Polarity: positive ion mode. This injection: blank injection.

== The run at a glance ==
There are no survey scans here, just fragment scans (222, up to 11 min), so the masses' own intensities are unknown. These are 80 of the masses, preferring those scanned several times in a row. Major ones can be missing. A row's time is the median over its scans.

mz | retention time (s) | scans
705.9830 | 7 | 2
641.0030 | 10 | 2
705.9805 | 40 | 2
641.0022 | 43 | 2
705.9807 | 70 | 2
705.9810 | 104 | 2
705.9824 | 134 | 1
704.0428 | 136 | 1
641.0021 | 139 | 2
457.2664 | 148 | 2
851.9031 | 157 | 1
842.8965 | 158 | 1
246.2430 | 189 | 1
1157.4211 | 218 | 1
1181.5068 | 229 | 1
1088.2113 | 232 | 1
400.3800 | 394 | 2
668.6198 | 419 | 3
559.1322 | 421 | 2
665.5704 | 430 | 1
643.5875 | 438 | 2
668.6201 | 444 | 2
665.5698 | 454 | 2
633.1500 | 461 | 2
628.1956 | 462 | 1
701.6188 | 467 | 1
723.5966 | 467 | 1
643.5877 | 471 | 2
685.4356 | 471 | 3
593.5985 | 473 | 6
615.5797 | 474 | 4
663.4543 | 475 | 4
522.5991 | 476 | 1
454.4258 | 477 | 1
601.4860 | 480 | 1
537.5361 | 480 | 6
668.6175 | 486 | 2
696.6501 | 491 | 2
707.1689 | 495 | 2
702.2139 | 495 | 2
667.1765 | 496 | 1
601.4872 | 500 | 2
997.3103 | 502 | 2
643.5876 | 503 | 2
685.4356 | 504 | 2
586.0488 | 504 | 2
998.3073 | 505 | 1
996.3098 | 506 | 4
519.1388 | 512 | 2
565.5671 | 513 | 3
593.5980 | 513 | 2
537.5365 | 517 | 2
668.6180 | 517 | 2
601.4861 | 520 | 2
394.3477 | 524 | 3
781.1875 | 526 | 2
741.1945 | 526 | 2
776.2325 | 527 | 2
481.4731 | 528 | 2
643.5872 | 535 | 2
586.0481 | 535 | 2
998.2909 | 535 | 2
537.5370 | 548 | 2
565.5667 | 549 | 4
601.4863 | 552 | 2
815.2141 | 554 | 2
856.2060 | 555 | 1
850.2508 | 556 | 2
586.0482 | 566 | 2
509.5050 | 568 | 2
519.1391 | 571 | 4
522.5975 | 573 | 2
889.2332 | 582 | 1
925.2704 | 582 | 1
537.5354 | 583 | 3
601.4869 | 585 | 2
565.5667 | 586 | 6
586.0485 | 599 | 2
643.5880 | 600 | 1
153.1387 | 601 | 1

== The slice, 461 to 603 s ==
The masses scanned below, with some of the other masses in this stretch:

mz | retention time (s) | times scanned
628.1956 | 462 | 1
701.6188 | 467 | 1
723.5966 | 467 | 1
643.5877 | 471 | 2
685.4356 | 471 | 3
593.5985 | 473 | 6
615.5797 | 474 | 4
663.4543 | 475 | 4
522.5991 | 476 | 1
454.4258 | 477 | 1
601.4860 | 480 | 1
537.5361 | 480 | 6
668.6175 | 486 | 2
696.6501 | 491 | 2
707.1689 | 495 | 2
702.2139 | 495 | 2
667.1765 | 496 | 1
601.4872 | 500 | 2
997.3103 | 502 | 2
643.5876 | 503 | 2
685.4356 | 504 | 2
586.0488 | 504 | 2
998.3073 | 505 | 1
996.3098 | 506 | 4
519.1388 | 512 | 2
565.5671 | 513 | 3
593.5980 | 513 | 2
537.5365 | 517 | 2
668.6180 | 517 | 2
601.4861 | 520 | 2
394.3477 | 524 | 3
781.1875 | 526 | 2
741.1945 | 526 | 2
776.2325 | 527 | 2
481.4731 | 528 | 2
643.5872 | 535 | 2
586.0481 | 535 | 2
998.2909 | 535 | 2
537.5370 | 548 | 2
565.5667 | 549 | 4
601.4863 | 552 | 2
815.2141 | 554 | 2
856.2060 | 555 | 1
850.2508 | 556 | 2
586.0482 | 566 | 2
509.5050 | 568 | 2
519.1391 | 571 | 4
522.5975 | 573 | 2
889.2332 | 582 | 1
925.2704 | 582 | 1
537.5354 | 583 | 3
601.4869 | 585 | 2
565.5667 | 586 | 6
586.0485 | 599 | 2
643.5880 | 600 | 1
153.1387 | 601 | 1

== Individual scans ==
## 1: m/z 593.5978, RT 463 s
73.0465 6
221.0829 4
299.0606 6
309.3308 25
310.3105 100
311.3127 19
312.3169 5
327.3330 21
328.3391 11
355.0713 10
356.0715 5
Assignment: [M+H]+ of C38H76N2O2; a weak lead is CCCCCCCCCCCCCCCCCC(=O)NCCNC(=O)CCCCCCCCCCCCCCCCC or something close to it. A better scan would help confirm this.
Peak assignments: 310.3105: C20H40NO+

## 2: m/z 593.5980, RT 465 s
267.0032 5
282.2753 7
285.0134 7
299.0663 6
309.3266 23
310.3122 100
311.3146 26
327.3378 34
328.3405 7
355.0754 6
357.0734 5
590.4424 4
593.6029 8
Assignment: Composition C38H77N2O2+; not identified further. A better scan would help confirm this.

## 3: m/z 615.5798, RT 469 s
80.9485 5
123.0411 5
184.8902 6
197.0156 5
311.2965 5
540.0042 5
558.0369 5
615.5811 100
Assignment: Elutes with scan 1, and the two masses fit one molecule, C38H76N2O2, as [M+H]+ there and [M+Na]+ here. The ion is then C38H76N2NaO2+.

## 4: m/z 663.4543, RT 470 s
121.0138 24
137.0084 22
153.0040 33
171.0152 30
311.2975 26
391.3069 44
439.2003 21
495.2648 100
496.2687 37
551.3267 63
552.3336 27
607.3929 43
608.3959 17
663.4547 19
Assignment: Likely Tris(2,4-di-tert-butylphenyl)phosphate, CC(C)(C)c1ccc(OP(=O)(Oc2ccc(C(C)(C)C)cc2C(C)(C)C)Oc2ccc(C(C)(C)C)cc2C(C)(C)C)c(C(C)(C)C)c1 or a close isomer (C42H63O4P, [M+H]+).

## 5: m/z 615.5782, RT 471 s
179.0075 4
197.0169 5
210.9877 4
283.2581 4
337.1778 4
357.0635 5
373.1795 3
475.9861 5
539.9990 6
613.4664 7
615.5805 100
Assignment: Elutes with scan 1, and together they fit one molecule, C38H76N2O2, as [M+H]+ there and [M+Na]+ here. So this ion is probably C38H76N2NaO2+.

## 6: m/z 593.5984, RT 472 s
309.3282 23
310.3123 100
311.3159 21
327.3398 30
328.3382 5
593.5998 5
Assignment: Composition C38H77N2O2+; not identified further.

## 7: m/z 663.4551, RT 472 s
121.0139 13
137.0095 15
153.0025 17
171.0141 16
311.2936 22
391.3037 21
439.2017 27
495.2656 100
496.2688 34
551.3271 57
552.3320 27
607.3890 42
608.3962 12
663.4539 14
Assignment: [M+H]+ of C42H63O4P, probably Tris(2,4-di-tert-butylphenyl)phosphate, CC(C)(C)c1ccc(OP(=O)(Oc2ccc(C(C)(C)C)cc2C(C)(C)C)Oc2ccc(C(C)(C)C)cc2C(C)(C)C)c(C(C)(C)C)c1.

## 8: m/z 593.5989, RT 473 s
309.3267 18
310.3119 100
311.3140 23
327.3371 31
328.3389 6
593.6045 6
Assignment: Likely CCCCCCCCCCCCCCCCCC(=O)NCCNC(=O)CCCCCCCCCCCCCCCCC or a close isomer (C38H76N2O2, [M+H]+).
Peak assignments: 593.6045: C38H77N2O2+ precursor | 327.3371: C20H43N2O+ | 310.3119: C20H40NO+ | 309.3267: C20H41N2+

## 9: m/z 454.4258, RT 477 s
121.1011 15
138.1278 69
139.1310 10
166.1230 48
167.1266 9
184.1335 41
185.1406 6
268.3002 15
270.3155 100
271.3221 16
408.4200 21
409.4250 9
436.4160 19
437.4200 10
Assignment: [M+H]+ of C28H55NO3; a weak lead is 10-(octadecylamino)-10-oxodecanoic acid, CCCCCCCCCCCCCCCCCCNC(=O)CCCCCCCCC(=O)O or something close to it.
Peak assignments: 436.4160: C28H54NO2+ (loss of H2O) | 408.4200: C27H54NO+ (loss of CH2O2) | 270.3155: C18H40N+ | 268.3002: C18H38N+ | 184.1335: C10H18NO2+ | 166.1230: C10H16NO+ | 138.1278: C9H16N+ | 121.1011: C9H13+

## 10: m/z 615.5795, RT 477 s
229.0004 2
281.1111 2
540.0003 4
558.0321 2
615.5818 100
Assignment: Comes out with scan 8, and the two masses fit one molecule, C38H76N2O2, as [M+H]+ there and [M+Na]+ here. The ion is then C38H76N2NaO2+.

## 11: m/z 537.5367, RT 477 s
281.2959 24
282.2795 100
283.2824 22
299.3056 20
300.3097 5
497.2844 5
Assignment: [M+H]+ of C34H68N2O2; a weak lead is N-[2-(hexadecanoylamino)ethyl]hexadecanamide, CCCCCCCCCCCCCCCC(=O)NCCNC(=O)CCCCCCCCCCCCCCC or something close to it. A better scan would help confirm this.
Peak assignments: 299.3056: C18H39N2O+ | 282.2795: C18H36NO+ | 281.2959: C18H37N2+

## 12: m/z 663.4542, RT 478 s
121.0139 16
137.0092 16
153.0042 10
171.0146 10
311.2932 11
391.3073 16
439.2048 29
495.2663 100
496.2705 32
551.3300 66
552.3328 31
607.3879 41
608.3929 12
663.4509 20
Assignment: [M+H]+ of C42H63O4P, probably Tris(2,4-di-tert-butylphenyl)phosphate, CC(C)(C)c1ccc(OP(=O)(Oc2ccc(C(C)(C)C)cc2C(C)(C)C)Oc2ccc(C(C)(C)C)cc2C(C)(C)C)c(C(C)(C)C)c1.
Peak assignments: 663.4509: C42H64O4P+ precursor | 551.3300: C34H48O4P+ | 495.2663: C30H40O4P+ | 439.2048: C26H32O4P+
Candidates for C42H63O4P [M+H]+, with the chance of each: Tris(2,4-di-tert-butylphenyl)phosphate, CC(C)(C)c1ccc(OP(=O)(Oc2ccc(C(C)(C)C)cc2C(C)(C)C)Oc2ccc(C(C)(C)C)cc2C(C)(C)C)c(C(C)(C)C)c1 (81%) | none of these (19%)

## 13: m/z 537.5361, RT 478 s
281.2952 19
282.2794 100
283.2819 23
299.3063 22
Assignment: [M+H]+ of C34H68N2O2; a weak lead is N-[2-(hexadecanoylamino)ethyl]hexadecanamide, CCCCCCCCCCCCCCCC(=O)NCCNC(=O)CCCCCCCCCCCCCCC or something close to it.
Peak assignments: 299.3063: C18H39N2O+ | 282.2794: C18H36NO+ | 281.2952: C18H37N2+

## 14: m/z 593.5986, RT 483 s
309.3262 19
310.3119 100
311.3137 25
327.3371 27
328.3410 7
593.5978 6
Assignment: Likely CCCCCCCCCCCCCCCCCC(=O)NCCNC(=O)CCCCCCCCCCCCCCCCC or a close isomer (C38H76N2O2, [M+H]+). Class: Fatty Acyls.
Peak assignments: 593.5978: C38H77N2O2+ precursor | 327.3371: C20H43N2O+ | 310.3119: C20H40NO+ | 309.3262: C20H41N2+

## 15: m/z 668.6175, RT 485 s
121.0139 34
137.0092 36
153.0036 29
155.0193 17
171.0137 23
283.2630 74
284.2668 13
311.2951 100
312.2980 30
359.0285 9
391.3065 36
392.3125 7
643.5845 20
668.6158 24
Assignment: Ion formula probably C41H82NO5+.
Peak assignments: 668.6158: C41H82NO5+ precursor | 311.2951: C20H39O2+ | 283.2630: C18H35O2+ | 121.0139: C3H5O5+

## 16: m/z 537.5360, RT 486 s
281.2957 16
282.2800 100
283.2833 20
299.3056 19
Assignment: [M+H]+ of C34H68N2O2; a weak lead is N-[2-(hexadecanoylamino)ethyl]hexadecanamide, CCCCCCCCCCCCCCCC(=O)NCCNC(=O)CCCCCCCCCCCCCCC or something close to it. Class: Fatty Acyls.
Peak assignments: 299.3056: C18H39N2O+ | 282.2800: C18H36NO+ | 281.2957: C18H37N2+

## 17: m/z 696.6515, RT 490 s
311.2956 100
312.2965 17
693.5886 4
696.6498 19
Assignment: Ion formula probably C43H86NO5+.
Peak assignments: 696.6498: C43H86NO5+ precursor | 311.2956: C20H39O2+
Candidates for C43H86NO5 [M]+, with the chance of each: 2-hydroxyethyl-methyl-bis(2-octadecanoyloxyethyl)azanium, CCCCCCCCCCCCCCCCCC(=O)OCC[N+](C)(CCO)CCOC(=O)CCCCCCCCCCCCCCCCC (35%) | none of these (65%)

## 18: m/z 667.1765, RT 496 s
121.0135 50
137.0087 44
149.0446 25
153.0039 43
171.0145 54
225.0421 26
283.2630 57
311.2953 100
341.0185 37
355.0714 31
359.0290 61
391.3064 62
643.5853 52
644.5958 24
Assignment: Likely siloxane background ion. A better scan would help confirm this.

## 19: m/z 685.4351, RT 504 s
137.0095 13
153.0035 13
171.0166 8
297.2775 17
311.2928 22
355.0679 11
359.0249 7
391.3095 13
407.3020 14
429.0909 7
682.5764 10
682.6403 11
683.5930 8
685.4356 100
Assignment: Ion formula probably C42H63NaO4P+. Another ion of the same compound would help confirm this.

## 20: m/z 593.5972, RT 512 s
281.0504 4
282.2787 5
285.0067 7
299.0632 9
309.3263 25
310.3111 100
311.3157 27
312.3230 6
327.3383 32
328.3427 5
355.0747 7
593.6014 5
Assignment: [M+H]+ of C38H76N2O2; a weak lead is CCCCCCCCCCCCCCCCCC(=O)NCCNC(=O)CCCCCCCCCCCCCCCCC or something close to it. A better scan would help confirm this.
Peak assignments: 593.6014: C38H77N2O2+ precursor | 327.3383: C20H43N2O+ | 310.3111: C20H40NO+ | 309.3263: C20H41N2+ | 282.2787: C18H36NO+

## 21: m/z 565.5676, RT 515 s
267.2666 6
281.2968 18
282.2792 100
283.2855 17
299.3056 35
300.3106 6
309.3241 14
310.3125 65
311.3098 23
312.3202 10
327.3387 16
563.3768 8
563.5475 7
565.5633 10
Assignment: Ion formula probably C36H73N2O2+. Another ion of the same compound would help confirm this.
Peak assignments: 565.5633: C36H73N2O2+ precursor | 327.3387: C20H43N2O+ | 299.3056: C18H39N2O+ | 282.2792: C18H36NO+

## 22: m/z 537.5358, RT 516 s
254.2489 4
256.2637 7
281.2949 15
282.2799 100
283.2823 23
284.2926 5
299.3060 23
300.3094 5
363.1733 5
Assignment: Ion C34H69N2O2+, likely [M+H]+ of C34H68N2O2; structure open. A better scan would help confirm this.
Peak assignments: 299.3060: C18H39N2O+ | 282.2799: C18H36NO+ | 281.2949: C18H37N2+ | 256.2637: C16H34NO+ | 254.2489: C16H32NO+
Candidates for C34H68N2O2 [M+H]+, with the chance of each: N-[2-(hexadecanoylamino)ethyl]hexadecanamide, CCCCCCCCCCCCCCCC(=O)NCCNC(=O)CCCCCCCCCCCCCCC (25%) | 2-hexyl-N-[2-(2-hexyldecanoylamino)ethyl]decanamide, CCCCCCCCC(CCCCCC)C(=O)NCCNC(=O)C(CCCCCC)CCCCCCCC (4%) | none of these (71%)

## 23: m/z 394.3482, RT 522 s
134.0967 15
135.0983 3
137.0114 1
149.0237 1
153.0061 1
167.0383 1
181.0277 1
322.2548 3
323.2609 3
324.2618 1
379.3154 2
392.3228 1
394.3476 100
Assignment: [M+H]+ of C28H43N, probably DODPA, CC(C)(C)CC(C)(C)c1ccc(Nc2ccc(C(C)(C)CC(C)(C)C)cc2)cc1. A better scan would help confirm this.
Peak assignments: 394.3476: C28H44N+ precursor | 323.2609: C23H33N+• | 134.0967: C9H12N+
Candidates for C28H43N [M+H]+, with the chance of each: DODPA, CC(C)(C)CC(C)(C)c1ccc(Nc2ccc(C(C)(C)CC(C)(C)C)cc2)cc1 (72%) | CCC(C)CC(C)(C)c1ccc(Nc2ccc(C(C)(C)CC(C)(C)C)cc2)cc1 (7%) | none of these (21%)

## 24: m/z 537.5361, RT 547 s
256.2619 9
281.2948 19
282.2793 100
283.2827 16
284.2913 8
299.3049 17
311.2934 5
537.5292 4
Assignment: Ion C34H69N2O2+, likely [M+H]+ of C34H68N2O2; structure open. A better scan would help confirm this.
Peak assignments: 299.3049: C18H39N2O+ | 282.2793: C18H36NO+ | 281.2948: C18H37N2+
Candidates for C34H68N2O2 [M+H]+, with the chance of each: N-[2-(hexadecanoylamino)ethyl]hexadecanamide, CCCCCCCCCCCCCCCC(=O)NCCNC(=O)CCCCCCCCCCCCCCC (25%) | 2-hexyl-N-[2-(2-hexyldecanoylamino)ethyl]decanamide, CCCCCCCCC(CCCCCC)C(=O)NCCNC(=O)C(CCCCCC)CCCCCCCC (6%) | none of these (69%)

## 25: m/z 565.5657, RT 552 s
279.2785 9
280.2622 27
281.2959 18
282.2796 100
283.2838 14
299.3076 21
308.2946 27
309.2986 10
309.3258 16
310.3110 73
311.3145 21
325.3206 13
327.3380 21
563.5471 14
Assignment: [M+H]+ of C36H72N2O2; a weak lead is N-[2-(hexadecanoylamino)ethyl]octadecanamide, CCCCCCCCCCCCCCCCCC(=O)NCCNC(=O)CCCCCCCCCCCCCCC or something close to it. A better scan would help confirm this.
Peak assignments: 327.3380: C20H43N2O+ | 325.3206: C20H41N2O+ | 310.3110: C20H40NO+ | 309.3258: C20H41N2+ | 308.2946: C20H38NO+ | 282.2796: C18H36NO+ | 281.2959: C18H37N2+

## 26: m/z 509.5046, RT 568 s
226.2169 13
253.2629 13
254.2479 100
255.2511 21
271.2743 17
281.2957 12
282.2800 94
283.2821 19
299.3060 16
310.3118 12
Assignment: [M+H]+ of C32H64N2O2; a weak lead is N-[2-(tetradecanoylamino)ethyl]hexadecanamide, CCCCCCCCCCCCCCCC(=O)NCCNC(=O)CCCCCCCCCCCCC or something close to it. Class: Fatty Acyls.
Peak assignments: 310.3118: C20H40NO+ | 299.3060: C18H39N2O+ | 282.2800: C18H36NO+ | 281.2957: C18H37N2+ | 271.2743: C16H35N2O+ | 254.2479: C16H32NO+ | 226.2169: C14H28NO+

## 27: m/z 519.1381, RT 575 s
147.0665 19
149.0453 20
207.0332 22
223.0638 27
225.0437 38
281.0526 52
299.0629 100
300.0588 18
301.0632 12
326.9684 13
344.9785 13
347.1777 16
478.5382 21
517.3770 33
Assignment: Low-mass fragments fit 147.0665 C7H7N4+. No confident formula. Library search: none.

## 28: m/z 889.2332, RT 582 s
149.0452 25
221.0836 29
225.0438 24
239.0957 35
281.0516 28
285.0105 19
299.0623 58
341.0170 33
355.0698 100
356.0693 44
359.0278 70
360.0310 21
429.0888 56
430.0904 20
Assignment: No confident formula. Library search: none.

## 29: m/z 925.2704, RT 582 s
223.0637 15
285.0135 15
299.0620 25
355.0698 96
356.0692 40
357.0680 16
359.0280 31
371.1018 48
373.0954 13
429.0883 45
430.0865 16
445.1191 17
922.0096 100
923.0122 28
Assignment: Likely siloxane background ion.

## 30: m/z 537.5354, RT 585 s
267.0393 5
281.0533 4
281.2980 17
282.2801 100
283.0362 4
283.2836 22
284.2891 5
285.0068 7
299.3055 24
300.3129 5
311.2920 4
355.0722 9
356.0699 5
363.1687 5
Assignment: Ion formula probably C34H69N2O2+. A better scan would help confirm this.
Peak assignments: 299.3055: C18H39N2O+ | 282.2801: C18H36NO+
Candidates for C34H68N2O2 [M+H]+, with the chance of each: N-[2-(hexadecanoylamino)ethyl]hexadecanamide, CCCCCCCCCCCCCCCC(=O)NCCNC(=O)CCCCCCCCCCCCCCC (32%) | 2-hexyl-N-[2-(2-hexyldecanoylamino)ethyl]decanamide, CCCCCCCCC(CCCCCC)C(=O)NCCNC(=O)C(CCCCCC)CCCCCCCC (4%) | none of these (64%)

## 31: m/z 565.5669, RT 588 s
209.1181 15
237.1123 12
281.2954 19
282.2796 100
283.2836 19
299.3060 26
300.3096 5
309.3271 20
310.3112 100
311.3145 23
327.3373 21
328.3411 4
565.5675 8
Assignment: Likely N-[2-(hexadecanoylamino)ethyl]octadecanamide, CCCCCCCCCCCCCCCCCC(=O)NCCNC(=O)CCCCCCCCCCCCCCC or a close isomer (C36H72N2O2, [M+H]+).
Peak assignments: 565.5675: C36H73N2O2+ precursor | 327.3373: C20H43N2O+ | 310.3112: C20H40NO+ | 309.3271: C20H41N2+ | 299.3060: C18H39N2O+ | 282.2796: C18H36NO+ | 281.2954: C18H37N2+

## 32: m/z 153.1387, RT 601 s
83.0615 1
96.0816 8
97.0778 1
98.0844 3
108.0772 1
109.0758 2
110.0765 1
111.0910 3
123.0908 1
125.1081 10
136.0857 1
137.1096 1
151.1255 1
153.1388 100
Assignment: Ion formula probably C9H17N2+. The call may need more than this one scan.
Peak assignments: 153.1388: C9H17N2+ precursor | 125.1081: C7H13N2+ (loss of C2H4) | 111.0910: C6H11N2+ (loss of C3H6) | 109.0758: C6H9N2+ (loss of C3H8) | 96.0816: C6H10N+ (loss of C3H7N)

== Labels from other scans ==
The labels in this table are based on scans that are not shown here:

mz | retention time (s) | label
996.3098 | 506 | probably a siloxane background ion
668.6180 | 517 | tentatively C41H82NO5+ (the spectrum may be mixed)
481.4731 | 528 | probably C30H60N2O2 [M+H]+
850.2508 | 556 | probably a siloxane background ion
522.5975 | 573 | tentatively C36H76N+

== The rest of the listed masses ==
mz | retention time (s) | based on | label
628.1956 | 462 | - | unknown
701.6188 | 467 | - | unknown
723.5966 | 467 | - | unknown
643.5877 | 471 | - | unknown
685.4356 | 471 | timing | probably [M+Na]+ of the molecule that gives 663.4543 (likely Tris(2,4-di-tert-butylphenyl)phosphate or an isomer), usually a lab contaminant
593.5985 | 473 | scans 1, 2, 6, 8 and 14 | likely CCCCCCCCCCCCCCCCCC(=O)NCCNC(=O)CCCCCCCCCCCCCCCCC or an isomer, C38H76N2O2 [M+H]+, usually a lab contaminant
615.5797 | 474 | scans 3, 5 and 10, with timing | probably [M+Na]+ of the molecule that gives 593.5985 (C38H76N2O2), usually a lab contaminant
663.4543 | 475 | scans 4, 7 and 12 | likely Tris(2,4-di-tert-butylphenyl)phosphate or an isomer, C42H63O4P [M+H]+, usually a lab contaminant
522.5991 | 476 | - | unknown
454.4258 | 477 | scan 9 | tentatively 10-(octadecylamino)-10-oxodecanoic acid or an isomer, C28H55NO3 [M+H]+, usually a lab contaminant
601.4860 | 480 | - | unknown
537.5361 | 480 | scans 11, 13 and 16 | tentatively N-[2-(hexadecanoylamino)ethyl]hexadecanamide or an isomer, C34H68N2O2 [M+H]+, usually a lab contaminant
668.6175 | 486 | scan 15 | tentatively C41H82NO5+
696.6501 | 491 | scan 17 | tentatively C43H86NO5+
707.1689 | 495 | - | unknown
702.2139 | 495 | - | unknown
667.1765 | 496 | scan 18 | probably a siloxane background ion
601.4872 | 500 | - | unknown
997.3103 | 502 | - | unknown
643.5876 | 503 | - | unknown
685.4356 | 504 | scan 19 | tentatively C42H63NaO4P+
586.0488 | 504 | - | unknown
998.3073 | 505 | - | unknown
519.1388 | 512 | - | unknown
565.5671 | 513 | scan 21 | tentatively C36H73N2O2+
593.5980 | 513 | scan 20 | tentatively CCCCCCCCCCCCCCCCCC(=O)NCCNC(=O)CCCCCCCCCCCCCCCCC or an isomer, C38H76N2O2 [M+H]+, usually a lab contaminant
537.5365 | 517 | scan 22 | probably C34H68N2O2 [M+H]+
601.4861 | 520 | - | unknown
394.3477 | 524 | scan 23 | likely DODPA, C28H43N [M+H]+, usually a lab contaminant
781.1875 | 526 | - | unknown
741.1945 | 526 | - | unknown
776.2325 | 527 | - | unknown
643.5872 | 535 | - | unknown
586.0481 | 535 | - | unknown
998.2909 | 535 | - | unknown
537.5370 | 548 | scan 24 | probably C34H68N2O2 [M+H]+
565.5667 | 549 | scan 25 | tentatively N-[2-(hexadecanoylamino)ethyl]octadecanamide or an isomer, C36H72N2O2 [M+H]+, usually a lab contaminant
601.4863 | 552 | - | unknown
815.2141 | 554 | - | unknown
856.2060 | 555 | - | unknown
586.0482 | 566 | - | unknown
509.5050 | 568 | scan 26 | tentatively N-[2-(tetradecanoylamino)ethyl]hexadecanamide or an isomer, C32H64N2O2 [M+H]+, usually a lab contaminant
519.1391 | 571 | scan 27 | unknown
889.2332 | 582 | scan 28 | unknown
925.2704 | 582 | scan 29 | probably a siloxane background ion
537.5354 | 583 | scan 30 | tentatively C34H69N2O2+
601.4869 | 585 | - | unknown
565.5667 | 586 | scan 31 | likely N-[2-(hexadecanoylamino)ethyl]octadecanamide or an isomer, C36H72N2O2 [M+H]+, usually a lab contaminant
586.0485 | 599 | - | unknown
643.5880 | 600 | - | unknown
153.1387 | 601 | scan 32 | tentatively C9H17N2+

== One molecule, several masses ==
- At 473 s, 2 masses probably come from one molecule, likely CCCCCCCCCCCCCCCCCC(=O)NCCNC(=O)CCCCCCCCCCCCCCCCC or an isomer (C38H76N2O2), usually a lab contaminant: 593.5985 [M+H]+ and 615.5797 [M+Na]+.
- At 475 s, 2 masses probably come from one molecule, likely Tris(2,4-di-tert-butylphenyl)phosphate or an isomer (C42H63O4P), usually a lab contaminant: 663.4543 [M+H]+ and 685.4356 [M+Na]+.